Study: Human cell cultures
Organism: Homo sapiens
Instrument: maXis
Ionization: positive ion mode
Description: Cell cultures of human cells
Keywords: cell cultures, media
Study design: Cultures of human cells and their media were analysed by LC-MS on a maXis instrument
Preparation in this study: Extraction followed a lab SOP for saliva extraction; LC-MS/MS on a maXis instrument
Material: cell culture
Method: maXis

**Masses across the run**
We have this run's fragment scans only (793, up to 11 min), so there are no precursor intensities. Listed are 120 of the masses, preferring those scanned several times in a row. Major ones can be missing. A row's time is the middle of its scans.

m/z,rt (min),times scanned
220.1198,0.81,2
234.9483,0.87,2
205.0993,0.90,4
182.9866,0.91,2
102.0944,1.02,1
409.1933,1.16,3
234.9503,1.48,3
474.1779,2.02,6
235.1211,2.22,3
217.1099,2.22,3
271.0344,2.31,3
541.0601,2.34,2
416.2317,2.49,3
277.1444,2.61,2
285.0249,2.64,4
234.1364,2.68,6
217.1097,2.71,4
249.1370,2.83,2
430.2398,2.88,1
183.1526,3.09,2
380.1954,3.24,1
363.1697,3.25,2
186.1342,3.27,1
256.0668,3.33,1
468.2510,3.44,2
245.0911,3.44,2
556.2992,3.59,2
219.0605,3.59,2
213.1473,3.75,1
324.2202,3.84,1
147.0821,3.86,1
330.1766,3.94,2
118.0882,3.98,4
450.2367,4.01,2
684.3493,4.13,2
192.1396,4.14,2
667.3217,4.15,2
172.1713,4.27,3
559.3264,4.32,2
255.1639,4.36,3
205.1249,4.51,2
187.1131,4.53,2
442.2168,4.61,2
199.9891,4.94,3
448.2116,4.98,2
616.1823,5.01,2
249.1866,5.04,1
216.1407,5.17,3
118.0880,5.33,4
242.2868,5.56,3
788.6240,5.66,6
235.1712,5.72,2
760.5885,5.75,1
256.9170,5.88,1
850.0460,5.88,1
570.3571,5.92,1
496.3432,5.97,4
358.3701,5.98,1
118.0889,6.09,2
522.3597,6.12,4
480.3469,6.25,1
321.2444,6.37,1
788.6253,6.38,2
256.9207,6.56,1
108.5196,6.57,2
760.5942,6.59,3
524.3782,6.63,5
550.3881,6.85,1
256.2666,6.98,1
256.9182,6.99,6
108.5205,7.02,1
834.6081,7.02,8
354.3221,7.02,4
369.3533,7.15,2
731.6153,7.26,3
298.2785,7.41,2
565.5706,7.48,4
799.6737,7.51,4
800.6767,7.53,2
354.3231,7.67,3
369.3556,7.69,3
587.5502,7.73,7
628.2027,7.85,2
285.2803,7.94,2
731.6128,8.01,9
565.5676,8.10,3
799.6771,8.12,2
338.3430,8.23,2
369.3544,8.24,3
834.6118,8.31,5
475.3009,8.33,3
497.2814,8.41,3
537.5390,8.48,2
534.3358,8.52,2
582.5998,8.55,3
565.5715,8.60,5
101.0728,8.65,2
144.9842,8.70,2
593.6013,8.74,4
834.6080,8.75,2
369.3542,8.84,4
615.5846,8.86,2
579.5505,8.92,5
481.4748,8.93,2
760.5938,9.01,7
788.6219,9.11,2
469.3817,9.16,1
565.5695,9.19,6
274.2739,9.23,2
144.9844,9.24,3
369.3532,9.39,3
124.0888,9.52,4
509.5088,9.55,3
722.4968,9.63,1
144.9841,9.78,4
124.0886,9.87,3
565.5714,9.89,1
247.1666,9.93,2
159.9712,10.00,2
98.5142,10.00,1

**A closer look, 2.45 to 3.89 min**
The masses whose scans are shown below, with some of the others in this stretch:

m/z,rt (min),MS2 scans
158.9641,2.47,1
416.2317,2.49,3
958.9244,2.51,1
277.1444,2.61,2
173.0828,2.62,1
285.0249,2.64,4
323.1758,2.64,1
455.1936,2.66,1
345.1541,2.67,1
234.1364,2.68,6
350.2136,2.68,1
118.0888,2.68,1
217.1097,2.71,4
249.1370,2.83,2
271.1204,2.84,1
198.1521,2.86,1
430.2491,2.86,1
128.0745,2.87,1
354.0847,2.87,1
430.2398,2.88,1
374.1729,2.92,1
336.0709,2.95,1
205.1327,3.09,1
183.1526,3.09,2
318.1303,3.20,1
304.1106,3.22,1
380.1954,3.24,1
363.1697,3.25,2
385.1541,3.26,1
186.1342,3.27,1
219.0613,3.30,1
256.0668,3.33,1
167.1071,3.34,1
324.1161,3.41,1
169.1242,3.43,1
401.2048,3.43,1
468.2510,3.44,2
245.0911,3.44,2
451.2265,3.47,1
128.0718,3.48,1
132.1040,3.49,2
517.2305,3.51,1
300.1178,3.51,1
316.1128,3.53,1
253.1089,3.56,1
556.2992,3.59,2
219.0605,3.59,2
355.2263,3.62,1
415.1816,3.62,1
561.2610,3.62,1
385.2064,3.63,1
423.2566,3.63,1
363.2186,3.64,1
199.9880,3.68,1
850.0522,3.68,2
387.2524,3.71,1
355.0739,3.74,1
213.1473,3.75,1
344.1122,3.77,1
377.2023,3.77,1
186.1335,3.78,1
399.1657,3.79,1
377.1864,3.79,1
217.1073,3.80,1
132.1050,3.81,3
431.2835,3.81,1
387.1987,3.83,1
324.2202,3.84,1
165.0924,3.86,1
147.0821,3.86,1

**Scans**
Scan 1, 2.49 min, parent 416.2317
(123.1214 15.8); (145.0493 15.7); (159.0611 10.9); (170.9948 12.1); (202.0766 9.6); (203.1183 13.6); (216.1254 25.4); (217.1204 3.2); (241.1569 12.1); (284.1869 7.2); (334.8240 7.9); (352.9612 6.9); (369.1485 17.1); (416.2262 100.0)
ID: C20H34NO8+; most likely C20H33NO8 as [M+H]+. No structure assigned. A better scan would help confirm this. Estimated probability 0.90.
Ranked candidates for C20H33NO8 [M+H]+: 0.16 COC(=O)CCC(=O)OCCN1C(C)(C)CC(OC(=O)CCC(=O)O)CC1(C)C (in silico) | 0.84 not listed
Peak formulas, by exact mass: 416.2262: C20H34NO8+ (precursor) | 284.1869: C15H26NO4+ | 216.1254: C10H18NO4+ | 145.0493: C6H9O4+

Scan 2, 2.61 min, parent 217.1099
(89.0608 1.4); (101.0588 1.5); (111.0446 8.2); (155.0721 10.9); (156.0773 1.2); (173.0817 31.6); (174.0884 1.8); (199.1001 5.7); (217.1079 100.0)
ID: [M+H]+ of C10H16O5; best candidate, uncertain: Lactone G (AA-DEG), O=C1CCCCC(=O)OCCOCCO1. A better scan would help confirm this. Estimated probability 0.56.
Ranked candidates for C10H16O5 [M+H]+: 0.56 Lactone G (AA-DEG), O=C1CCCCC(=O)OCCOCCO1 | 0.44 not listed
Peak formulas, by exact mass: 217.1079: C10H17O5+ (precursor) | 173.0817: C8H13O4+ loss of C2H4O | 155.0721: C8H11O3+ loss of C2H6O2 | 111.0446: C6H7O2+ | 101.0588: C5H9O2+ | 89.0608: C4H9O2+

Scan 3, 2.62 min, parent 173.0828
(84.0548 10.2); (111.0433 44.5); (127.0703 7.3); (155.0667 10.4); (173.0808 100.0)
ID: Composition C8H13O4+; not identified further. May be an in-source fragment. Estimated probability 0.90.
Peak formulas, by exact mass: 173.0808: C8H13O4+ (precursor) | 111.0433: C6H7O2+ loss of C2H6O2

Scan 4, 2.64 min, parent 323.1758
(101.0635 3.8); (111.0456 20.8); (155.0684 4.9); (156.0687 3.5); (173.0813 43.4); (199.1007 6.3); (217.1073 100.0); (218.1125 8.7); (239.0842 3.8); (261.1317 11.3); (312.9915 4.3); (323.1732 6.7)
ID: Likely bis[2-(2-hydroxyethoxy)ethyl] hexanedioate, O=C(CCCCC(=O)OCCOCCO)OCCOCCO (C14H26O8, [M+H]+). Estimated probability 0.72. Likely class: Fatty Acyls.
Ranked candidates for C14H26O8 [M+H]+: 0.72 bis[2-(2-hydroxyethoxy)ethyl] hexanedioate, O=C(CCCCC(=O)OCCOCCO)OCCOCCO | 0.28 not listed
Peak formulas, by exact mass: 323.1732: C14H27O8+ (precursor) | 261.1317: C12H21O6+ (piece *CCOC(=O)CCCCC(=O)OCCOCCO) | 217.1073: C10H17O5+ (piece *C(=O)CCCCC(=O)OCCOCCO) | 173.0813: C8H13O4+ | 111.0456: C6H7O2+

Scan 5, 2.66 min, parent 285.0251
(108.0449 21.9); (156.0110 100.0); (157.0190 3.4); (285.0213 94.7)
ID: Likely Sulfachloropyridazine, Nc1ccc(S(=O)(=O)Nc2ccc(Cl)nn2)cc1 (C10H9ClN4O2S, [M+H]+). Estimated probability 0.89. Likely class: Benzene and substituted derivatives.
Ranked candidates for C10H9ClN4O2S [M+H]+: 0.89 Sulfachloropyridazine, Nc1ccc(S(=O)(=O)Nc2ccc(Cl)nn2)cc1 | 0.04 Sulfaclozine, Nc1ccc(S(=O)(=O)Nc2cncc(Cl)n2)cc1 | 0.07 not listed
Peak formulas, by exact mass: 285.0213: C10H10ClN4O2S+ (precursor) | 156.0110: C6H6NO2S+ (piece *S(=O)(=O)c1ccc(N)cc1) | 108.0449: C6H6NO+

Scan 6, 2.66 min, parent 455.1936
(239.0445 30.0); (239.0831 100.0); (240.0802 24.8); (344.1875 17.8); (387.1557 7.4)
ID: Likely Lactone G (AA-DEG), O=C1CCCCC(=O)OCCOCCO1 (C10H16O5, [2M+Na]+). This ion alone may not settle the call. Estimated probability 0.85.

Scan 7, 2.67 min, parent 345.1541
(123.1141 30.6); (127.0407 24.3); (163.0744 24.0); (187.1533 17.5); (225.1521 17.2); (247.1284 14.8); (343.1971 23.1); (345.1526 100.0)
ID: [M+Na]+ of C14H26O8; best candidate, uncertain: bis[2-(2-hydroxyethoxy)ethyl] hexanedioate, O=C(CCCCC(=O)OCCOCCO)OCCOCCO. Estimated probability 0.69. Likely class: Fatty Acyls. This ion alone may not settle the call.
Peak formulas, by exact mass: 345.1526: C14H26NaO8+ (precursor) | 127.0407: C6H7O3+

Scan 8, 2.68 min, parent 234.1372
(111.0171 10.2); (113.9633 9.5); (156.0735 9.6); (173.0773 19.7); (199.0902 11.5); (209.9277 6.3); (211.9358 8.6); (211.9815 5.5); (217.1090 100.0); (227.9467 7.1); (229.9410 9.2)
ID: Elutes with scan 2, and the two masses fit one molecule, C10H16O5, as [M+H]+ there and [M+NH4]+ here. Likely Lactone G (AA-DEG), O=C1CCCCC(=O)OCCOCCO1 (C10H16O5, [M+NH4]+). A better scan would help confirm this. Estimated probability 0.85.
Ranked candidates for C10H16O5 [M+NH4]+: 0.85 Lactone G (AA-DEG), O=C1CCCCC(=O)OCCOCCO1 | 0.15 not listed
Peak formulas, by exact mass: 217.1090: C10H17O5+ loss of NH3

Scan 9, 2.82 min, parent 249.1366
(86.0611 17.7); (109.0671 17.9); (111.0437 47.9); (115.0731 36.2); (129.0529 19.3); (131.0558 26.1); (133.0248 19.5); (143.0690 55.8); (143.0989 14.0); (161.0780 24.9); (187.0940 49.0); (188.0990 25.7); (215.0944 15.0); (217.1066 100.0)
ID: Fragments with one fitting formula: 86.0611 C4H8NO+.

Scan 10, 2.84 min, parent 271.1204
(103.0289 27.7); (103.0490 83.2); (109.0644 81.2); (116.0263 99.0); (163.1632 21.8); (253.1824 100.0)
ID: Neutral losses: C6H10O5 to 109.0644. Fragments with one fitting formula: 103.0490 C3H7N2O2+.

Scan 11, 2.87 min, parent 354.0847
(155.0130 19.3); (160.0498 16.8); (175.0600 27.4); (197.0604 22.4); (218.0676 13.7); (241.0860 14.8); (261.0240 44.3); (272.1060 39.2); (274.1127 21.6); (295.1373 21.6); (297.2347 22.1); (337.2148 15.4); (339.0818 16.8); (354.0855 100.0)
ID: Tentative formulas, best first: C16H20NO4S2+ 0.17.

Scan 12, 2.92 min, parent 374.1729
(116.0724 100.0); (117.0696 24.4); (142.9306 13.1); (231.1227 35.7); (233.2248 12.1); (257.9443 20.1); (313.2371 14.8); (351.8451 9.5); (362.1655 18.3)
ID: [M+H]+ of C19H23N3O5; a weak lead is O=C1CCC(C(=O)NC(Cc2ccccc2)C(=O)N2CCCC2C(=O)O)N1 or something close to it. A better scan would help confirm this. Estimated probability 0.54.
Peak formulas, by exact mass: 231.1227: C11H19O5+ | 117.0696: C9H9+ | 116.0724: C5H10NO2+

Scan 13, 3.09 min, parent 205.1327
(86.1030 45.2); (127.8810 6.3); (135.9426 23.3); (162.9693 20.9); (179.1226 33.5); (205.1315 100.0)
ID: Composition C10H18N2NaO+; not identified further. This ion alone may not settle the call.

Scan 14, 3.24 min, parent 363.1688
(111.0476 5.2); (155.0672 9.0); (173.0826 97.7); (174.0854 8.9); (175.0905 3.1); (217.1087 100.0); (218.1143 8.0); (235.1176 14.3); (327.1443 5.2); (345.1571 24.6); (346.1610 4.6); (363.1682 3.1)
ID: [M+H]+ of C16H26O9; best candidate, uncertain: O=C(O)CCCCC(=O)OCCOCCOC(=O)CCCCC(=O)O. Estimated probability 0.52. Likely class: Carboxylic acids and derivatives. A better scan would help confirm this.
Ranked candidates for C16H26O9 [M+H]+: 0.52 O=C(O)CCCCC(=O)OCCOCCOC(=O)CCCCC(=O)O | 0.48 not listed
Peak formulas, by exact mass: 363.1682: C16H27O9+ (precursor) | 345.1571: C16H25O8+ loss of H2O | 327.1443: C16H23O7+ loss of 2 H2O | 235.1176: C10H19O6+ | 217.1087: C10H17O5+ | 173.0826: C8H13O4+

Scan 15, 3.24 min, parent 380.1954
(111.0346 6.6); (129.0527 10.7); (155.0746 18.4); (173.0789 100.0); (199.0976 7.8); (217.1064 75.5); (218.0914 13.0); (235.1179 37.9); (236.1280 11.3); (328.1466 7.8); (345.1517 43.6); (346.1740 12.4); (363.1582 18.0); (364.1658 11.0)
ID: Comes out with scan 14, and the two masses fit one molecule, C16H26O9, as [M+H]+ there and [M+NH4]+ here. The ion is then C16H30NO9+.

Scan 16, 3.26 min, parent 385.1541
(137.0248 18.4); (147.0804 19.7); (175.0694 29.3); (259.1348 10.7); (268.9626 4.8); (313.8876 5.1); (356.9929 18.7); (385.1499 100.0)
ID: Appears at about the same time as scan 14, and together they fit one molecule, C16H26O9, as [M+H]+ there and [M+Na]+ here. The ion is then C16H26NaO9+.

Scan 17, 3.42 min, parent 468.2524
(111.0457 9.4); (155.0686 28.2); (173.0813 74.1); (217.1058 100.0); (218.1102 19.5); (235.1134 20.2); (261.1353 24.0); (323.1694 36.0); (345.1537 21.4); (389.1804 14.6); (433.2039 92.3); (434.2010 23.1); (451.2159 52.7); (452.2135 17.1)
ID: Composition C20H38NO11+; not identified further. Estimated probability 0.99. Likely class: Carboxylic acids and derivatives.
Peak formulas, by exact mass: 452.2135: C19H34NO11+ loss of CH4 | 451.2159: C20H35O11+ loss of NH3 | 434.2010: C19H32NO10+ | 433.2039: C20H33O10+ loss of H2O + NH3 | 389.1804: C18H29O9+ | 323.1694: C14H27O8+ | 261.1353: C12H21O6+ | 235.1134: C17H15O+ | 217.1058: C10H17O5+ | 173.0813: C8H13O4+ | 111.0457: C6H7O2+

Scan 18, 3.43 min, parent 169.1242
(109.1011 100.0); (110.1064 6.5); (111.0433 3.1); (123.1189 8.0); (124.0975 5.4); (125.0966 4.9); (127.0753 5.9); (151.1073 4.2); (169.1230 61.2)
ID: C10H17O2+; most likely C10H16O2 as [M+H]+. No structure assigned. Estimated probability 1.00.
Peak formulas, by exact mass: 169.1230: C10H17O2+ (precursor) | 127.0753: C7H11O2+ loss of C3H6 | 125.0966: C8H13O+ loss of C2H4O | 123.1189: C9H15+ loss of CH2O2 | 109.1011: C8H13+ loss of C2H4O2

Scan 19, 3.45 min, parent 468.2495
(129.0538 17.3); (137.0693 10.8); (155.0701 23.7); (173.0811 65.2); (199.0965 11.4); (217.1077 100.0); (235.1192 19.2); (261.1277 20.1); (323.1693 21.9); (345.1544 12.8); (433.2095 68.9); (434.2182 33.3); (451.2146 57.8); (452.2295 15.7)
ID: C20H38NO11+; most likely C20H34O11 as [M+NH4]+. No structure assigned. Estimated probability 0.91. Likely class: Carboxylic acids and derivatives.
Ranked candidates for C20H34O11 [M+NH4]+: 0.07 O=C(O)CCCCC(=O)OCCOCCOCCOCCOC(=O)CCCCC(=O)O | 0.05 O=C(CCCCC(=O)OCCOCCOC(=O)CCCCC(=O)OCCO)OCCO (in silico) | 0.88 not listed
Peak formulas, by exact mass: 451.2146: C20H35O11+ loss of NH3 | 433.2095: C20H33O10+ loss of H2O + NH3 | 323.1693: C14H27O8+ | 235.1192: C10H19O6+ | 217.1077: C10H17O5+ | 199.0965: C10H15O4+ | 173.0811: C8H13O4+ | 155.0701: C8H11O3+ | 129.0538: C6H9O3+

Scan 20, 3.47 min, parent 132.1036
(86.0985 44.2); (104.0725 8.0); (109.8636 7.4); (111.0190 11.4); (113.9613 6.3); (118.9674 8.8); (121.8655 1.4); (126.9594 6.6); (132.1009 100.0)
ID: C6H14NO2+; most likely C6H13NO2 as [M+H]+. No structure assigned. Estimated probability 0.95. Likely class: Carboxylic acids and derivatives.
Ranked candidates for C6H13NO2 [M+H]+: 0.26 Leucine, CC(C)CC(N)C(=O)O | 0.06 Isoleucine, CCC(C)C(N)C(=O)O | 0.68 not listed
Peak formulas, by exact mass: 132.1009: C6H14NO2+ (precursor) | 104.0725: C4H10NO2+ loss of C2H4 | 86.0985: C5H12N+ loss of CH2O2

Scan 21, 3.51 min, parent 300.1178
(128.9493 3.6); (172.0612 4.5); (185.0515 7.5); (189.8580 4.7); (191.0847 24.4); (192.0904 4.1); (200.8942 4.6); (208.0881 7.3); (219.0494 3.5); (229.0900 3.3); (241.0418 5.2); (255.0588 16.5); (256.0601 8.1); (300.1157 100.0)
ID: Neutral losses: C2H7N to 255.0588, C3H9N to 241.0418.

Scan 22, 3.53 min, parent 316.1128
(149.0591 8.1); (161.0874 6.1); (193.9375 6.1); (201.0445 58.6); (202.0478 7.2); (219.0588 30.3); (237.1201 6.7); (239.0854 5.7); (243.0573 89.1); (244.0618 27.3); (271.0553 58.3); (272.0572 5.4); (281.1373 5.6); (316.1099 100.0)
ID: Tentative formulas, best first: C16H18N3O2S+ 0.61. The first would be C16H17N3O2S as [M+H]+. Under C16H18N3O2S+: fragment formulas: 271.0553 C14H11N2O2S+, 243.0573 C13H11N2OS+, 239.0854 C11H15N2O2S+, 219.0588 C11H11N2OS+. Neutral losses: C2H7N to 271.0553.

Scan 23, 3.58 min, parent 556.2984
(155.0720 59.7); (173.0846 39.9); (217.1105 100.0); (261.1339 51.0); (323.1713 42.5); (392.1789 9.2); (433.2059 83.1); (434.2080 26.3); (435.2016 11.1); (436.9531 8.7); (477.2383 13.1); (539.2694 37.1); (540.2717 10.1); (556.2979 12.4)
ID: Composition C24H46NO13+; not identified further. Estimated probability 0.99. Likely class: Carboxylic acids and derivatives.
Peak formulas, by exact mass: 556.2979: C24H46NO13+ (precursor) | 539.2694: C24H43O13+ loss of NH3 | 477.2383: C22H37O11+ | 392.1789: C13H30NO12+ | 323.1713: C14H27O8+ | 261.1339: C12H21O6+ | 155.0720: C8H11O3+

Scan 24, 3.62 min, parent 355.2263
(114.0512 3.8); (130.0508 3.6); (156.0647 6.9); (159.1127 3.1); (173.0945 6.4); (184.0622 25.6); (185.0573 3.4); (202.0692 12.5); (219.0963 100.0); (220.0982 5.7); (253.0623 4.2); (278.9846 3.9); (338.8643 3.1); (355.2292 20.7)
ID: Tentative formulas, best first: C18H31N2O5+ 0.09.

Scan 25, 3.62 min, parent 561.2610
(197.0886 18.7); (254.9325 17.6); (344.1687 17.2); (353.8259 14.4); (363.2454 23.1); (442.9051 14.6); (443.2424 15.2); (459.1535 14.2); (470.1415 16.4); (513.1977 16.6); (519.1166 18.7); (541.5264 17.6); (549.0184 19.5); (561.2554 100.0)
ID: Composition C24H42NaO13+; not identified further. This ion alone may not settle the call.

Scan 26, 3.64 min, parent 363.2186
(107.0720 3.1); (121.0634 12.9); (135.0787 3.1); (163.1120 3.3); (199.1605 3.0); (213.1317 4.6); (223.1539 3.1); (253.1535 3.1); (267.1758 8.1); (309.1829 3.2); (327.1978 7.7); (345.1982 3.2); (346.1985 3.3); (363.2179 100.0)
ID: Ion formula probably C21H31O5+.

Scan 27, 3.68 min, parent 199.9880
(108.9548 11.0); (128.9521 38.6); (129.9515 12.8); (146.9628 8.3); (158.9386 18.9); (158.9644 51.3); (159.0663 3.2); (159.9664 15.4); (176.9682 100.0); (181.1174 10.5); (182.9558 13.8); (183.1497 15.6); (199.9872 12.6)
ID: Likely inorganic or metal-containing ion. Estimated probability 0.80.

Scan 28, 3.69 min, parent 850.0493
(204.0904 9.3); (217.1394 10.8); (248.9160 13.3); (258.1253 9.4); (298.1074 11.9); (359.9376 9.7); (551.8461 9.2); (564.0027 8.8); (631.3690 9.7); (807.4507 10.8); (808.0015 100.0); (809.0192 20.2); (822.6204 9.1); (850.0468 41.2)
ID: Neutral losses: C3H6 to 808.0015.

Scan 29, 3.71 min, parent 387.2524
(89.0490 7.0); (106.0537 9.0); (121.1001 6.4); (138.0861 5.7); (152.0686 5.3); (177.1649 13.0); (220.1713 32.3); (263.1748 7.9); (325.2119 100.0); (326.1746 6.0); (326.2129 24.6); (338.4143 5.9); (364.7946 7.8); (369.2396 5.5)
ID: Tentative formulas, best first: C19H35N2O6+ 0.30.

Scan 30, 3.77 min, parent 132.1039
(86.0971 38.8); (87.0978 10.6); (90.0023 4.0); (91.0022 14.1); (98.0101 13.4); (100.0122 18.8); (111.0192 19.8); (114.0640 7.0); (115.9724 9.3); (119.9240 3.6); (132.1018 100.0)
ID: Ion formula probably C6H14NO2+.

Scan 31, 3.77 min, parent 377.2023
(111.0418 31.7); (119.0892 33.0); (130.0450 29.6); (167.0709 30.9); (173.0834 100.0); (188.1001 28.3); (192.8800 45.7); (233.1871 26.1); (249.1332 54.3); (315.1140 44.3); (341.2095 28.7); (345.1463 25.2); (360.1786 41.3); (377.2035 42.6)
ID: Ion formula probably C21H29O6+. A better scan would help confirm this.

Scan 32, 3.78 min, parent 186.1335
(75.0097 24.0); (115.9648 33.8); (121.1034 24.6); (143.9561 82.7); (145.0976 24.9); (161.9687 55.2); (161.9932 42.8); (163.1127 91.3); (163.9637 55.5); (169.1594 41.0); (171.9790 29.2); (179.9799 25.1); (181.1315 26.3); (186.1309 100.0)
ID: Not annotated.

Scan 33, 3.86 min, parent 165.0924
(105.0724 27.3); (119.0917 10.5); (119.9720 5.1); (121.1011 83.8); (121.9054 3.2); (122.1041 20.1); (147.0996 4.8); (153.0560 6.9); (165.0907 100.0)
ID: C10H13O2+; most likely C10H12O2 as [M+H]+. No structure assigned. A better scan would help confirm this. Estimated probability 0.85.
Ranked candidates for C10H12O2 [M+H]+: 0.23 2,4,6-trimethylbenzoic acid, Cc1cc(C)c(C(=O)O)c(C)c1 | 0.05 7-oxatricyclo[4.3.2.02,9]undec-4-en-8-one, O=C1OC2C=CCC3C(CC2)C13 | 0.03 2,4,5-trimethylbenzoic acid, Cc1cc(C)c(C(=O)O)cc1C | 0.69 not listed
Peak formulas, by exact mass: 165.0907: C10H13O2+ (precursor) | 121.1011: C9H13+ loss of CO2

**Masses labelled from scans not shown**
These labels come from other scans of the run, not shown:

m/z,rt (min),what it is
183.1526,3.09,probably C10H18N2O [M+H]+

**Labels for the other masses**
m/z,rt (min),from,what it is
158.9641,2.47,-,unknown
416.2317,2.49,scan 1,probably C20H33NO8 [M+H]+
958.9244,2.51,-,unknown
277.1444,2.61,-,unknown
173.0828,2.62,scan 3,probably C8H13O4+
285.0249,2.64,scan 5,"likely Sulfachloropyridazine, C10H9ClN4O2S [M+H]+, often an added standard"
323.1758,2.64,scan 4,"likely bis[2-(2-hydroxyethoxy)ethyl] hexanedioate, C14H26O8 [M+H]+, usually a lab contaminant"
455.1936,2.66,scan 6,"likely Lactone G (AA-DEG), C10H16O5 [2M+Na]+, usually a lab contaminant"
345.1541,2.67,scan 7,"tentatively bis[2-(2-hydroxyethoxy)ethyl] hexanedioate, C14H26O8 [M+Na]+, usually a lab contaminant"
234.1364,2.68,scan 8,"likely Lactone G (AA-DEG), C10H16O5 [M+NH4]+, usually a lab contaminant"
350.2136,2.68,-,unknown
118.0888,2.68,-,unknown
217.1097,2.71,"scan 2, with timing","probably [M+H]+ of the molecule that gives 234.1364 (likely Lactone G (AA-DEG)), usually a lab contaminant"
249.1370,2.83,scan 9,unknown
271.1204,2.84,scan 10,unknown
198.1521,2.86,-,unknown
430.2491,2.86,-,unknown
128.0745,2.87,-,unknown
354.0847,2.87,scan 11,unknown
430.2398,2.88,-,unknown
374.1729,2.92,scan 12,"tentatively O=C1CCC(C(=O)NC(Cc2ccccc2)C(=O)N2CCCC2C(=O)O)N1 or an isomer, C19H23N3O5 [M+H]+"
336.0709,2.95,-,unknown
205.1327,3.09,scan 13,probably C10H18N2NaO+
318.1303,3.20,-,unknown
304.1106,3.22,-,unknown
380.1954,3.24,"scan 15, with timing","probably [M+NH4]+ of the molecule that gives 363.1697 (tentatively O=C(O)CCCCC(=O)OCCOCCOC(=O)CCCCC(=O)O), usually a lab contaminant"
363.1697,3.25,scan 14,"tentatively O=C(O)CCCCC(=O)OCCOCCOC(=O)CCCCC(=O)O, C16H26O9 [M+H]+, usually a lab contaminant"
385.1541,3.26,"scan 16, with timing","probably [M+Na]+ of the molecule that gives 363.1697 (tentatively O=C(O)CCCCC(=O)OCCOCCOC(=O)CCCCC(=O)O), usually a lab contaminant"
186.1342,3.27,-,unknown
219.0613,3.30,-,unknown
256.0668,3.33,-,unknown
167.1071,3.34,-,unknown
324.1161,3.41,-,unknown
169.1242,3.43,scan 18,probably C10H16O2 [M+H]+
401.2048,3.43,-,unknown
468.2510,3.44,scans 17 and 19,probably C20H34O11 [M+NH4]+
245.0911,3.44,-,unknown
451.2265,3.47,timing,probably [M+H]+ of the molecule that gives 468.2510 (C20H34O11)
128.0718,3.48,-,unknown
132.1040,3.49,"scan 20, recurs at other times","probably C6H13NO2 [M+H]+ (perhaps background, or a peak's tail)"
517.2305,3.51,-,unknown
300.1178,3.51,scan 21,unknown
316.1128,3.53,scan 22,unknown
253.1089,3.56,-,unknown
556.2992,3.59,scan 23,C24H46NO13+
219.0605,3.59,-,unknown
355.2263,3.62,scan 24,unknown
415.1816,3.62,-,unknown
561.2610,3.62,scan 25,probably C24H42NaO13+
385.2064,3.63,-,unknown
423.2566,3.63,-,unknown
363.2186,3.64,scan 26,tentatively C21H31O5+
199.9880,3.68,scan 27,probably an inorganic or metal-containing ion
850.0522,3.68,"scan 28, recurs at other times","unknown (perhaps background, or a peak's tail)"
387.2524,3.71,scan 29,unknown
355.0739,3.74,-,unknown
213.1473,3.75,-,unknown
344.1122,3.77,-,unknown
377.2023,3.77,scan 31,tentatively C21H29O6+
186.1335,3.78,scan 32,unknown
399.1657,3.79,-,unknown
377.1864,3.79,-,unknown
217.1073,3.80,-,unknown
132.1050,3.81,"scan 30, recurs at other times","tentatively C6H14NO2+ (perhaps background, or a peak's tail)"
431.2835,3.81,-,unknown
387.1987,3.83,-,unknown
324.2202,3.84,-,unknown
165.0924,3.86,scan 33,probably C10H12O2 [M+H]+
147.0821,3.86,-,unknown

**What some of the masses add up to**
- At 2.68 min, 2 masses probably come from one molecule, likely Lactone G (AA-DEG) (C10H16O5), usually a lab contaminant: 234.1364 [M+NH4]+ and 217.1097 [M+H]+.
- At 3.25 min, 3 masses probably come from one molecule, tentatively O=C(O)CCCCC(=O)OCCOCCOC(=O)CCCCC(=O)O (C16H26O9), usually a lab contaminant: 363.1697 [M+H]+, 385.1541 [M+Na]+ and 380.1954 [M+NH4]+.
- At 3.44 min, 2 masses probably come from one molecule, C20H34O11: 468.2510 [M+NH4]+ and 451.2265 [M+H]+.